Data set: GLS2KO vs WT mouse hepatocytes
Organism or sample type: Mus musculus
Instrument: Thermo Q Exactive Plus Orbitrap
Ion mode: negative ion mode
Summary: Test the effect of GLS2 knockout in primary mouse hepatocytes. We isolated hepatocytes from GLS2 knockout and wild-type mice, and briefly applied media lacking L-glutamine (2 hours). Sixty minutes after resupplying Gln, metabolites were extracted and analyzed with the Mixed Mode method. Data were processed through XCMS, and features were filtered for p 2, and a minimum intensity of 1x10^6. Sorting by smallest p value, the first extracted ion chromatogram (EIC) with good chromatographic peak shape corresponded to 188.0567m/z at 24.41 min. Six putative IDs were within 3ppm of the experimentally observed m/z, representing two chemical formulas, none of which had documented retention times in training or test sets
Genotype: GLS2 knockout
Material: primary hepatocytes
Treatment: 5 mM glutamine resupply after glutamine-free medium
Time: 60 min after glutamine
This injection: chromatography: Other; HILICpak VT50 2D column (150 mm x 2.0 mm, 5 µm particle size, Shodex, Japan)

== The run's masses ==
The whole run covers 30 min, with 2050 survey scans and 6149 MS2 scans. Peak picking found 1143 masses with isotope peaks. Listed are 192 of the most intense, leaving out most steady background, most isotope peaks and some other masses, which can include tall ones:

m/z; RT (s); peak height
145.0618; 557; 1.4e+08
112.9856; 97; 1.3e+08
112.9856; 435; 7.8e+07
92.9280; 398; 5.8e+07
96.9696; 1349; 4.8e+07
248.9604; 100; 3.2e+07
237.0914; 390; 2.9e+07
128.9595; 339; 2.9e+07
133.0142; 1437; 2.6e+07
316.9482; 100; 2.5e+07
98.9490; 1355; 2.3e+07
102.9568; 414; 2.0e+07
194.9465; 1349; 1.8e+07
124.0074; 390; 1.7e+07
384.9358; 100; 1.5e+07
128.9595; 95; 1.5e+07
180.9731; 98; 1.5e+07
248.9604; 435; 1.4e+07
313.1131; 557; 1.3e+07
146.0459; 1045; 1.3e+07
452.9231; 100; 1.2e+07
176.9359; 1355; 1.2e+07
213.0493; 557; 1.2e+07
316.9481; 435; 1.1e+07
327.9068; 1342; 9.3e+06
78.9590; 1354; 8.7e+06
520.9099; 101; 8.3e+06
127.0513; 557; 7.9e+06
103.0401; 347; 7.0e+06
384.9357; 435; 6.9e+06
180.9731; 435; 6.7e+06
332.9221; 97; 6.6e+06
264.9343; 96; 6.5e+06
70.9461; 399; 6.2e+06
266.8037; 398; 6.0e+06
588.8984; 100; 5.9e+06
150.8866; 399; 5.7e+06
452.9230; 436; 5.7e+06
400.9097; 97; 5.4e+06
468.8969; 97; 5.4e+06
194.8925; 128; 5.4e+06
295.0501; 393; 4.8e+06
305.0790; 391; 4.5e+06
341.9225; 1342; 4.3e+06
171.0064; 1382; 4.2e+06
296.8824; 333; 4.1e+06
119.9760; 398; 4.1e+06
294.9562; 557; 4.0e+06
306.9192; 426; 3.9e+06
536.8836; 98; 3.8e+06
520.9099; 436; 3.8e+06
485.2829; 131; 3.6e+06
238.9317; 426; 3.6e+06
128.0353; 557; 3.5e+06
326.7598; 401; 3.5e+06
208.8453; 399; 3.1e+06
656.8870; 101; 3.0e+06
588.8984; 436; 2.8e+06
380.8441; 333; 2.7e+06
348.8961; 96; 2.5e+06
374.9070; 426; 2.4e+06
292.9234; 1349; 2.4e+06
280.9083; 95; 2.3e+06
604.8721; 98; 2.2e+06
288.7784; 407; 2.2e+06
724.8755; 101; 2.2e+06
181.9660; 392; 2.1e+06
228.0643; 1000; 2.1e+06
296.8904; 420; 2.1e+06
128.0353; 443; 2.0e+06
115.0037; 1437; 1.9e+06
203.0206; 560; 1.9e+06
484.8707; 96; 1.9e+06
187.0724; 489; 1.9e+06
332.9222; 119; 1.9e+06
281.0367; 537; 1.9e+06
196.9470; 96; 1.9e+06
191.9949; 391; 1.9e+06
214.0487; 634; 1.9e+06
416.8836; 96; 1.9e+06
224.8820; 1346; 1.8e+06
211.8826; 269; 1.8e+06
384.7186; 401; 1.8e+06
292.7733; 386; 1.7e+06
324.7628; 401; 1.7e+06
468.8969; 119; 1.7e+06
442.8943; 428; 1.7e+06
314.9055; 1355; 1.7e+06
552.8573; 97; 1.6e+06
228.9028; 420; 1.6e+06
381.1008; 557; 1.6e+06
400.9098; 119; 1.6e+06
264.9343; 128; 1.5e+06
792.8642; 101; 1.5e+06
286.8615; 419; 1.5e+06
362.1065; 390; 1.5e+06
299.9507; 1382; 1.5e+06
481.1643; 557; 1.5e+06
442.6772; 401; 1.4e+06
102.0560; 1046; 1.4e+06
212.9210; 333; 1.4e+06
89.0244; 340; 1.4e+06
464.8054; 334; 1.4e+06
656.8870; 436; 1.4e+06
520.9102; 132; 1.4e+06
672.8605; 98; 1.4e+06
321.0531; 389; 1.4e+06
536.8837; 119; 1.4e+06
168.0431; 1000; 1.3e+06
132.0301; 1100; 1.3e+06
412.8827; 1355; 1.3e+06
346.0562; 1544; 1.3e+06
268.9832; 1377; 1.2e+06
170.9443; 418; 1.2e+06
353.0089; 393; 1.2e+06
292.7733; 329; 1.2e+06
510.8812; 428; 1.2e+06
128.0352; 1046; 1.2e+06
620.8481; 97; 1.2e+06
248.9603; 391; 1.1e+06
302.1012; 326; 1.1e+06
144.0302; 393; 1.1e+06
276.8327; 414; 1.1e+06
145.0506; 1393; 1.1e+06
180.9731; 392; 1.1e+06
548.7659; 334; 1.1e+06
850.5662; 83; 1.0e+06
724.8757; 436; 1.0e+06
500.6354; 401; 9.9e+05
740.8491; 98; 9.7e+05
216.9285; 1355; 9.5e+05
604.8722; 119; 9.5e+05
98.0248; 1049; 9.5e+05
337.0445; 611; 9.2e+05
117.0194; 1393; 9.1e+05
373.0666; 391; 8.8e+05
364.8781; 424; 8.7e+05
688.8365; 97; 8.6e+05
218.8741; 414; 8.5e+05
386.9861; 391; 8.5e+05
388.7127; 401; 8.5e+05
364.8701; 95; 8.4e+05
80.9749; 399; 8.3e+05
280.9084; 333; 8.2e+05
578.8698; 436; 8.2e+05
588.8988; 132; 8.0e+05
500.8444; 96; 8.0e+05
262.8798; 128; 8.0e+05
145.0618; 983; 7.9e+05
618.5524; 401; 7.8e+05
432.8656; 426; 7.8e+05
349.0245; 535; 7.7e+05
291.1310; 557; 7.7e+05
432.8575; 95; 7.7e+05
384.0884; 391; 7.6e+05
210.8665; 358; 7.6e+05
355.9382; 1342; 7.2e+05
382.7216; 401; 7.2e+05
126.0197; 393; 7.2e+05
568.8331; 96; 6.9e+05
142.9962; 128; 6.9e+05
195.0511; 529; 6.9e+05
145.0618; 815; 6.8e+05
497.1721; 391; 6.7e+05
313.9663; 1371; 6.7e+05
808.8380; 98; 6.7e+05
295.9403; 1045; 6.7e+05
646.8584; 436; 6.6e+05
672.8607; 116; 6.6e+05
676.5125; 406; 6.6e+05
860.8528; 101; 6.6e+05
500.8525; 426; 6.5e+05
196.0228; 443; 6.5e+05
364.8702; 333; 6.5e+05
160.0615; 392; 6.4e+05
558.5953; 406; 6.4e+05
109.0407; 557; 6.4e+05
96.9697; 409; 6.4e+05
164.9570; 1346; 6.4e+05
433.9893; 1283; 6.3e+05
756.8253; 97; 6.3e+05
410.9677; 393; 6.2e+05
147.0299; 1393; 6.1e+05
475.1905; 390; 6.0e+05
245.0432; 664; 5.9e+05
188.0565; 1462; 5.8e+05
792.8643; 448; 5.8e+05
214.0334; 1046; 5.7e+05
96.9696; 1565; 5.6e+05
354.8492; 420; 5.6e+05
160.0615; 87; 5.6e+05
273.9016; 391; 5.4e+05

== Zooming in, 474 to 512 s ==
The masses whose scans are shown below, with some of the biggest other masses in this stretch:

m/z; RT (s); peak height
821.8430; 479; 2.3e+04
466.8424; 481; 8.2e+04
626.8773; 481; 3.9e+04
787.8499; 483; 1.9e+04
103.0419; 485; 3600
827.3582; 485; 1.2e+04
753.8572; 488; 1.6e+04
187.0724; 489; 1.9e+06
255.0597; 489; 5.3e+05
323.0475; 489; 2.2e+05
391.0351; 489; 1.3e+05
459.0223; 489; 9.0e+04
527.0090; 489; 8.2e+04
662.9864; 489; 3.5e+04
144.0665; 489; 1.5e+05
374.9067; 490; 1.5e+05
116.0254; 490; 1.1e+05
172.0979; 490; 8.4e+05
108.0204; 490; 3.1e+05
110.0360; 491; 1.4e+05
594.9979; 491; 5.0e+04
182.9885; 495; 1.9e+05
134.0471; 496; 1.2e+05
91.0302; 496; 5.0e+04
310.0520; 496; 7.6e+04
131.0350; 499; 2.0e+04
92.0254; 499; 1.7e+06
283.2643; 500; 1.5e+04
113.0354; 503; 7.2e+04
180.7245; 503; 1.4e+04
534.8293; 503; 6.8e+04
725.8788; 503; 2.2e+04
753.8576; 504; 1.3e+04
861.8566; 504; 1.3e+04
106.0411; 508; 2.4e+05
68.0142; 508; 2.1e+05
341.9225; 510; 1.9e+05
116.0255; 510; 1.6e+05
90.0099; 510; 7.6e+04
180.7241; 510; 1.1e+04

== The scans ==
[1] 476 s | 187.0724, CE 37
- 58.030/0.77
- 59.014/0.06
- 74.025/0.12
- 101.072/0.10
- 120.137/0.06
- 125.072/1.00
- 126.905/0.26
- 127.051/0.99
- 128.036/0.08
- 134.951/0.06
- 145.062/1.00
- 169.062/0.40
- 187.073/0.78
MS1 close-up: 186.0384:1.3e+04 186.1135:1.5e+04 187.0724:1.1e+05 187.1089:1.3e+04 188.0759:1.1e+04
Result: Level 2: Aceglutamide | C7H12N2O4 | [M-H]- | CC(=O)NC(CCC(N)=O)C(=O)O No standard was run, so an isomer is possible.
Peak formulas, by exact mass:
- 58.030: C2H4NO-
- 101.072: C4H9N2O- (loss of C3H2O3)
- 125.072: C6H9N2O- (loss of CH2O3)
- 127.051: C5H7N2O2- (loss of C2H4O2)
- 128.036: C5H6NO3- (loss of C2H5NO)
- 145.062: C5H9N2O3- (loss of C2H2O)
- 169.062: C7H9N2O3- (loss of H2O)
- 187.073: C7H11N2O4- (precursor)

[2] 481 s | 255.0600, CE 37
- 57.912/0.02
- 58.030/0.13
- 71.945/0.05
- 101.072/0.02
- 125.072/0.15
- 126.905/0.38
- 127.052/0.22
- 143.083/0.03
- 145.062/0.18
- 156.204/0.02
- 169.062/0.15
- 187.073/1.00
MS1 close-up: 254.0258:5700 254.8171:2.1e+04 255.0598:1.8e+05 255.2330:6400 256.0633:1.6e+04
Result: Comes out with scan 1, and the two masses fit one molecule, C7H12N2O4, as [M-H]- there and [M-H+HCOONa]- here. [M-H+HCOONa]- of C7H12N2O4, probably Aceglutamide, CC(=O)NC(CCC(N)=O)C(=O)O. This ion alone may not settle the call. (p = 0.80).
Peak formulas, by exact mass:
- 58.030: C2H4NO-
- 125.072: C6H9N2O-
- 127.052: C5H7N2O2-
- 145.062: C5H9N2O3- (piece *NC(CCC(N)=O)C(=O)O)
- 169.062: C7H9N2O3- (piece *C(=O)C(CCC(N)=O)NC(C)=O)
- 187.073: C7H11N2O4- (loss of CHNaO2)

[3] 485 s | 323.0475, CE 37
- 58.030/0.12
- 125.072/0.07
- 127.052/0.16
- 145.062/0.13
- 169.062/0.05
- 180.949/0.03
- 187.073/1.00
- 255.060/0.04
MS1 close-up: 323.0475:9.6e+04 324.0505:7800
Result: Tentative formulas, best first: C8H11N4O10- 0.42.

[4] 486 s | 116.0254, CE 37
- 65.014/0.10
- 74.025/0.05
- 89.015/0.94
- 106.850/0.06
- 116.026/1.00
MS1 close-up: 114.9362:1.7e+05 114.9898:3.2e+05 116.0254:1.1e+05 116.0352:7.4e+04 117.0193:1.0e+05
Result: Likely formula C6H3N3 ([M-H]-, ion C6H2N3-). (p = 0.98).
Ranked candidates for C6H3N3 [M-H]-:
- prop-1-ene-1,1,3-tricarbonitrile, N#CCC=C(C#N)C#N, p=0.10
- 1H-pyrrole-3,4-dicarbonitrile, N#Cc1c[nH]cc1C#N, p=0.04
- 1H-pyrrole-2,3-dicarbonitrile, N#Cc1cc[nH]c1C#N, p=0.03
- something else, p=0.83

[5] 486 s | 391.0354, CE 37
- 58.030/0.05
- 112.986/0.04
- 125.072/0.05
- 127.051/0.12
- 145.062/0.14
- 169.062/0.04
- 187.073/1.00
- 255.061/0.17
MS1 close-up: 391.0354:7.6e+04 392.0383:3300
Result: Not annotated.

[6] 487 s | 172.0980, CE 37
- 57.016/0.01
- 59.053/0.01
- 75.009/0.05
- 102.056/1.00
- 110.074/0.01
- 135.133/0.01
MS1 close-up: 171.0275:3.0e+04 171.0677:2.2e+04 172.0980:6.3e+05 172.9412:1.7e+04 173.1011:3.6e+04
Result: Likely formula C8H15NO3 ([M-H]-, ion C8H14NO3-). (p = 0.81).
Peak formulas, by exact mass:
- 75.009: C2H3O3- (loss of C6H11N)
- 102.056: C4H8NO2- (loss of C4H6O)

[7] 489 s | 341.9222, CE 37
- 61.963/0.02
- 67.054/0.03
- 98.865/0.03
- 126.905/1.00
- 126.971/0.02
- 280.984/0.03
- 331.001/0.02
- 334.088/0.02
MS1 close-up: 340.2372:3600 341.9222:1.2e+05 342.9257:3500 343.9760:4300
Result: Likely inorganic or metal-containing ion. (p = 0.65)

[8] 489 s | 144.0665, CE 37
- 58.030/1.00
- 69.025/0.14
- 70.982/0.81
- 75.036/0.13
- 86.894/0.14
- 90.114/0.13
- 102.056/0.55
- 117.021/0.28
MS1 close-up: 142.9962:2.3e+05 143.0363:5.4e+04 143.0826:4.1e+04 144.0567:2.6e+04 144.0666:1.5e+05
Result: Likely formula C6H11NO3 ([M-H]-, ion C6H10NO3-).

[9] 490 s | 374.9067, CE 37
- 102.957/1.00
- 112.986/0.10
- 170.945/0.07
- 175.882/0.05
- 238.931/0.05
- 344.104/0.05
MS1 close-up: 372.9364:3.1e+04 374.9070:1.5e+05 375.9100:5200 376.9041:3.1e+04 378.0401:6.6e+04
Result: Probably not a sample metabolite as such: salt cluster ion, C5H5O10ClNa5-. (p = 0.97)

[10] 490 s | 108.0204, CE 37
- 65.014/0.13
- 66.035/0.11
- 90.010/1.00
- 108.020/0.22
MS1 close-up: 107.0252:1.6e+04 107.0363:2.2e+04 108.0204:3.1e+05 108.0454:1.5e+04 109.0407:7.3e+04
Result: Likely formula C4H3N3O ([M-H]-, ion C4H2N3O-). (p = 0.98).
Peak formulas, by exact mass:
- 65.014: C3HN2- (loss of HNCO)
- 90.010: C4N3- (loss of H2O)
- 108.020: C4H2N3O- (precursor)
Ranked candidates for C4H3N3O [M-H]-:
- 2-[amino(hydroxy)methylidene]propanedinitrile, N#CC(C#N)=C(N)O, p=0.20
- N#CCC(C#N)=NO (in silico), p=0.11
- 2-[(hydroxyamino)methylidene]propanedinitrile, N#CC(C#N)=CNO, p=0.07
- something else, p=0.62

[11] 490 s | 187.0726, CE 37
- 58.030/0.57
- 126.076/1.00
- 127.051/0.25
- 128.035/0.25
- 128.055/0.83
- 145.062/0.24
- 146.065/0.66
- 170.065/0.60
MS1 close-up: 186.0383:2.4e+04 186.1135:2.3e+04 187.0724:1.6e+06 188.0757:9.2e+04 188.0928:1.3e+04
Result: Ion formula C7H11N2O4-; adduct and structure open. Much of the strong signal is not assigned to this ion.

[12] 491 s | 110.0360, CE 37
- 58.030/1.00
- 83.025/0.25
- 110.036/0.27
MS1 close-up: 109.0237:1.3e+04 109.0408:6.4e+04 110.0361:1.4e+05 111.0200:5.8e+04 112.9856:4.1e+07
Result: Likely formula C4H5N3O ([M-H]-, ion C4H4N3O-).

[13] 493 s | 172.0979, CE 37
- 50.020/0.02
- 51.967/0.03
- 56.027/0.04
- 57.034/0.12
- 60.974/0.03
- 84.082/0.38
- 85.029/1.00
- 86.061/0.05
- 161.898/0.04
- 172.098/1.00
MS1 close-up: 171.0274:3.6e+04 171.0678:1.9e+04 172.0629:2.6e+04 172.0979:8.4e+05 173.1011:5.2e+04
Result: Likely formula C8H15NO3 ([M-H]-, ion C8H14NO3-). (p = 0.99).
Peak formulas, by exact mass:
- 57.034: C3H5O-
- 84.082: C5H10N- (loss of C3H4O3)
- 85.029: C4H5O2- (loss of C4H9NO)
- 86.061: C4H8NO- (loss of C4H6O2)
- 172.098: C8H14NO3- (precursor)
Ranked candidates for C8H15NO3 [M-H]-:
- CC(C)(C(=O)O)N1CCOCC1, p=0.33
- something else, p=0.67

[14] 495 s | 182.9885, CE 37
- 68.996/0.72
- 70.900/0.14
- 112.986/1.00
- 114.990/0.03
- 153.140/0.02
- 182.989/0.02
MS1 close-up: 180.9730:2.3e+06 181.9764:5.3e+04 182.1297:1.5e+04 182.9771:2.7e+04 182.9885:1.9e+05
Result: Ion formula C3HF6O2-; adduct and structure open. (p = 0.99).
Peak formulas, by exact mass:
- 68.996: CF3-
- 112.986: C2F3O2- (loss of CHF3)
- 182.989: C3HF6O2- (precursor)

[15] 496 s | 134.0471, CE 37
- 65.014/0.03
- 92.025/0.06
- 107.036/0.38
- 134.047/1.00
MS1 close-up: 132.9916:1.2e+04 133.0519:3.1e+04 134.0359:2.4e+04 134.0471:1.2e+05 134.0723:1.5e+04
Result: Ion formula C5H4N5-; adduct and structure open. (p = 1.00).
Peak formulas, by exact mass:
- 65.014: C3HN2- (loss of C2H3N3)
- 92.025: C4H2N3- (loss of CH2N2)
- 107.036: C4H3N4- (loss of HCN)
- 134.047: C5H4N5- (precursor)

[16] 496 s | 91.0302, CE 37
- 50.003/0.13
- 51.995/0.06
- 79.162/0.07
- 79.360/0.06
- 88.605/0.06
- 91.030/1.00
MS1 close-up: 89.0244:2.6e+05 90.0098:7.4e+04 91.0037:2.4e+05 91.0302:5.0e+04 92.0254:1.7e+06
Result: Likely formula C5H4N2 ([M-H]-, ion C5H3N2-). The spectrum may be mixed.

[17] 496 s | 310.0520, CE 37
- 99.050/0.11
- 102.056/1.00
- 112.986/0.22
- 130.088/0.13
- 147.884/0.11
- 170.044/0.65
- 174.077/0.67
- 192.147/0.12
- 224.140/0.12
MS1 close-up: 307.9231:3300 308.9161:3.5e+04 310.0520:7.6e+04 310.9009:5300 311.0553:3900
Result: Tentative formulas, best first: C8H12N3O10- 0.10.

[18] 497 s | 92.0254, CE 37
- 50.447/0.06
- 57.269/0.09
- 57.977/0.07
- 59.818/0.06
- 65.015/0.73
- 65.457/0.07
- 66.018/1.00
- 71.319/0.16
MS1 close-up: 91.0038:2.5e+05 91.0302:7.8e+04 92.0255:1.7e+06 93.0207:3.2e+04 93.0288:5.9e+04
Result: Likely formula C4H3N3 ([M-H]-, ion C4H2N3-). Much of the strong signal is not assigned to this ion.

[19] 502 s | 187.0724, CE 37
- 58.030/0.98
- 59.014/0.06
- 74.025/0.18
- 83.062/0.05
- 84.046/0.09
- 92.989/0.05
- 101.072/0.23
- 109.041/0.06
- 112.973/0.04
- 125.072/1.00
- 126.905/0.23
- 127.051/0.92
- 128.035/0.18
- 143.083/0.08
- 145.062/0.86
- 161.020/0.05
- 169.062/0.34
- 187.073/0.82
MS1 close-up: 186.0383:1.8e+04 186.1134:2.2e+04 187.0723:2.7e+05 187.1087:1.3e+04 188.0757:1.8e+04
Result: Aceglutamide, C7H12N2O4, [M-H]-, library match (level 2). SMILES CC(=O)NC(CCC(N)=O)C(=O)O.
Peak formulas, by exact mass:
- 58.030: C2H4NO-
- 74.025: C2H4NO2- glycinate
- 83.062: C4H7N2-
- 84.046: C4H6NO-
- 101.072: C4H9N2O- (loss of C3H2O3)
- 109.041: C5H5N2O- (loss of C2H6O3)
- 125.072: C6H9N2O- (loss of CH2O3)
- 127.051: C5H7N2O2- (loss of C2H4O2)
- 128.035: C5H6NO3- (loss of C2H5NO)
- 143.083: C6H11N2O2- (loss of CO2)
- 145.062: C5H9N2O3- (loss of C2H2O)
- 169.062: C7H9N2O3- (loss of H2O)
- 187.073: C7H11N2O4- (precursor)

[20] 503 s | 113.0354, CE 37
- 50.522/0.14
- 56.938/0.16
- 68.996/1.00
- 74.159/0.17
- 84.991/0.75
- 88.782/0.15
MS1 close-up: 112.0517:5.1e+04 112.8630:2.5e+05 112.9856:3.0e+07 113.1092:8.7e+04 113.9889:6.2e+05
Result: Best ion formula, uncertain: C4H5N2O2-. Much of the strong signal is not assigned to this ion. The spectrum may be mixed.

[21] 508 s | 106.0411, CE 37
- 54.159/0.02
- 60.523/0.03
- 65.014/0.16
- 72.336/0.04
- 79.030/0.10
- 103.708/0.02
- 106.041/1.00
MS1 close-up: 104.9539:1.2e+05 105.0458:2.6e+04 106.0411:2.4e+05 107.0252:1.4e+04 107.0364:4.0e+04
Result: Likely formula C5H5N3 ([M-H]-, ion C5H4N3-). (p = 0.99).
Peak formulas, by exact mass:
- 65.014: C3HN2- (loss of C2H3N)
- 79.030: C4H3N2- (loss of HCN)
- 106.041: C5H4N3- (precursor)

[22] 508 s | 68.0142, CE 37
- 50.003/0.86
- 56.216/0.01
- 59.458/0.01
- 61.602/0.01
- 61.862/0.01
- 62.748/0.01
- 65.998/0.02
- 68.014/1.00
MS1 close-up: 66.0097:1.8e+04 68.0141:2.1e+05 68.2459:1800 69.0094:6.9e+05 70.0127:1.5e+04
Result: Ion formula C3H2NO-; adduct and structure open. This ion alone may not settle the call. (p = 0.98).
Peak formulas, by exact mass:
- 50.003: C3N- (loss of H2O)
- 68.014: C3H2NO- (precursor)

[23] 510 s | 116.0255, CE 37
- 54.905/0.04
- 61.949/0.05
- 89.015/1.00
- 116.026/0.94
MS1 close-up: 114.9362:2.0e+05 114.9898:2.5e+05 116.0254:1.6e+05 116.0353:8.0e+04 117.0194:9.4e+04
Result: Likely formula C6H3N3 ([M-H]-, ion C6H2N3-). (p = 0.92)

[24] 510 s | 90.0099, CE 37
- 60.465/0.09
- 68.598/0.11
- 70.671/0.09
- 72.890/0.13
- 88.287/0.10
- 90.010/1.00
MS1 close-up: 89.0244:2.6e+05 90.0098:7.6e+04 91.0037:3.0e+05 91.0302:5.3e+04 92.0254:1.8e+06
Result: Ion formula C4N3-; adduct and structure open. This ion alone may not settle the call.

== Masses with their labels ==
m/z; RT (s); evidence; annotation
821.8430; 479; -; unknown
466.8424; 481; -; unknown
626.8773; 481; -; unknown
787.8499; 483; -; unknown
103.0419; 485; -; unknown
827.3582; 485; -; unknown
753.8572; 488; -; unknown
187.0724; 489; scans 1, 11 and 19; putatively Aceglutamide, C7H12N2O4 [M-H]-
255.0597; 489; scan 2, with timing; probably [M-H+HCOONa]- of the molecule that gives 187.0724 (putatively Aceglutamide)
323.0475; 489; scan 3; unknown
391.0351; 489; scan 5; unknown
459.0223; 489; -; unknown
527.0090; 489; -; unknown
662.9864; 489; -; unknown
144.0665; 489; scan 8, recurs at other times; probably C6H11NO3 [M-H]- (perhaps background, or a peak's tail)
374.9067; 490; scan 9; probably a salt cluster ion
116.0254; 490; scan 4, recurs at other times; probably C6H3N3 [M-H]- (perhaps background, or a peak's tail)
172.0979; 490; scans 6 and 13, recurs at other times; probably C8H15NO3 [M-H]- (perhaps background, or a peak's tail)
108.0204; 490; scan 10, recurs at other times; probably C4H3N3O [M-H]- (perhaps background, or a peak's tail)
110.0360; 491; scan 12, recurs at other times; probably C4H5N3O [M-H]- (perhaps background, or a peak's tail)
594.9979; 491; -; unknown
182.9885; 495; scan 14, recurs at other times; C3HF6O2- (perhaps background, or a peak's tail)
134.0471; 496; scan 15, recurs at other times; C5H4N5- (perhaps background, or a peak's tail)
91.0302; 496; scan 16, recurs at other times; probably C5H4N2 [M-H]- (the spectrum may be mixed) (perhaps background, or a peak's tail)
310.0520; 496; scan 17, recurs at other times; unknown (perhaps background, or a peak's tail)
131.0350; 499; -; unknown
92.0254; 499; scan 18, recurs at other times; probably C4H3N3 [M-H]- (the spectrum may be mixed) (perhaps background, or a peak's tail)
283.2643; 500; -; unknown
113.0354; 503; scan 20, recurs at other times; tentatively C4H5N2O2- (the spectrum may be mixed) (perhaps background, or a peak's tail)
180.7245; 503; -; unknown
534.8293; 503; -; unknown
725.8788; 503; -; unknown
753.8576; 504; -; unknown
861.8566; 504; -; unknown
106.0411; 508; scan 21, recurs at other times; probably C5H5N3 [M-H]- (perhaps background, or a peak's tail)
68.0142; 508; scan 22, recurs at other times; probably C3H2NO- (perhaps background, or a peak's tail)
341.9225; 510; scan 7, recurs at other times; probably an inorganic or metal-containing ion (perhaps background, or a peak's tail)
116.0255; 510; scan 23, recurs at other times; probably C6H3N3 [M-H]- (perhaps background, or a peak's tail)
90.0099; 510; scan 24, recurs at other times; probably C4N3- (perhaps background, or a peak's tail)
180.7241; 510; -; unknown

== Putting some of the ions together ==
- At 489 s, 2 masses probably come from one molecule, putatively Aceglutamide (C7H12N2O4): 187.0724 [M-H]- and 255.0597 [M-H+HCOONa]-.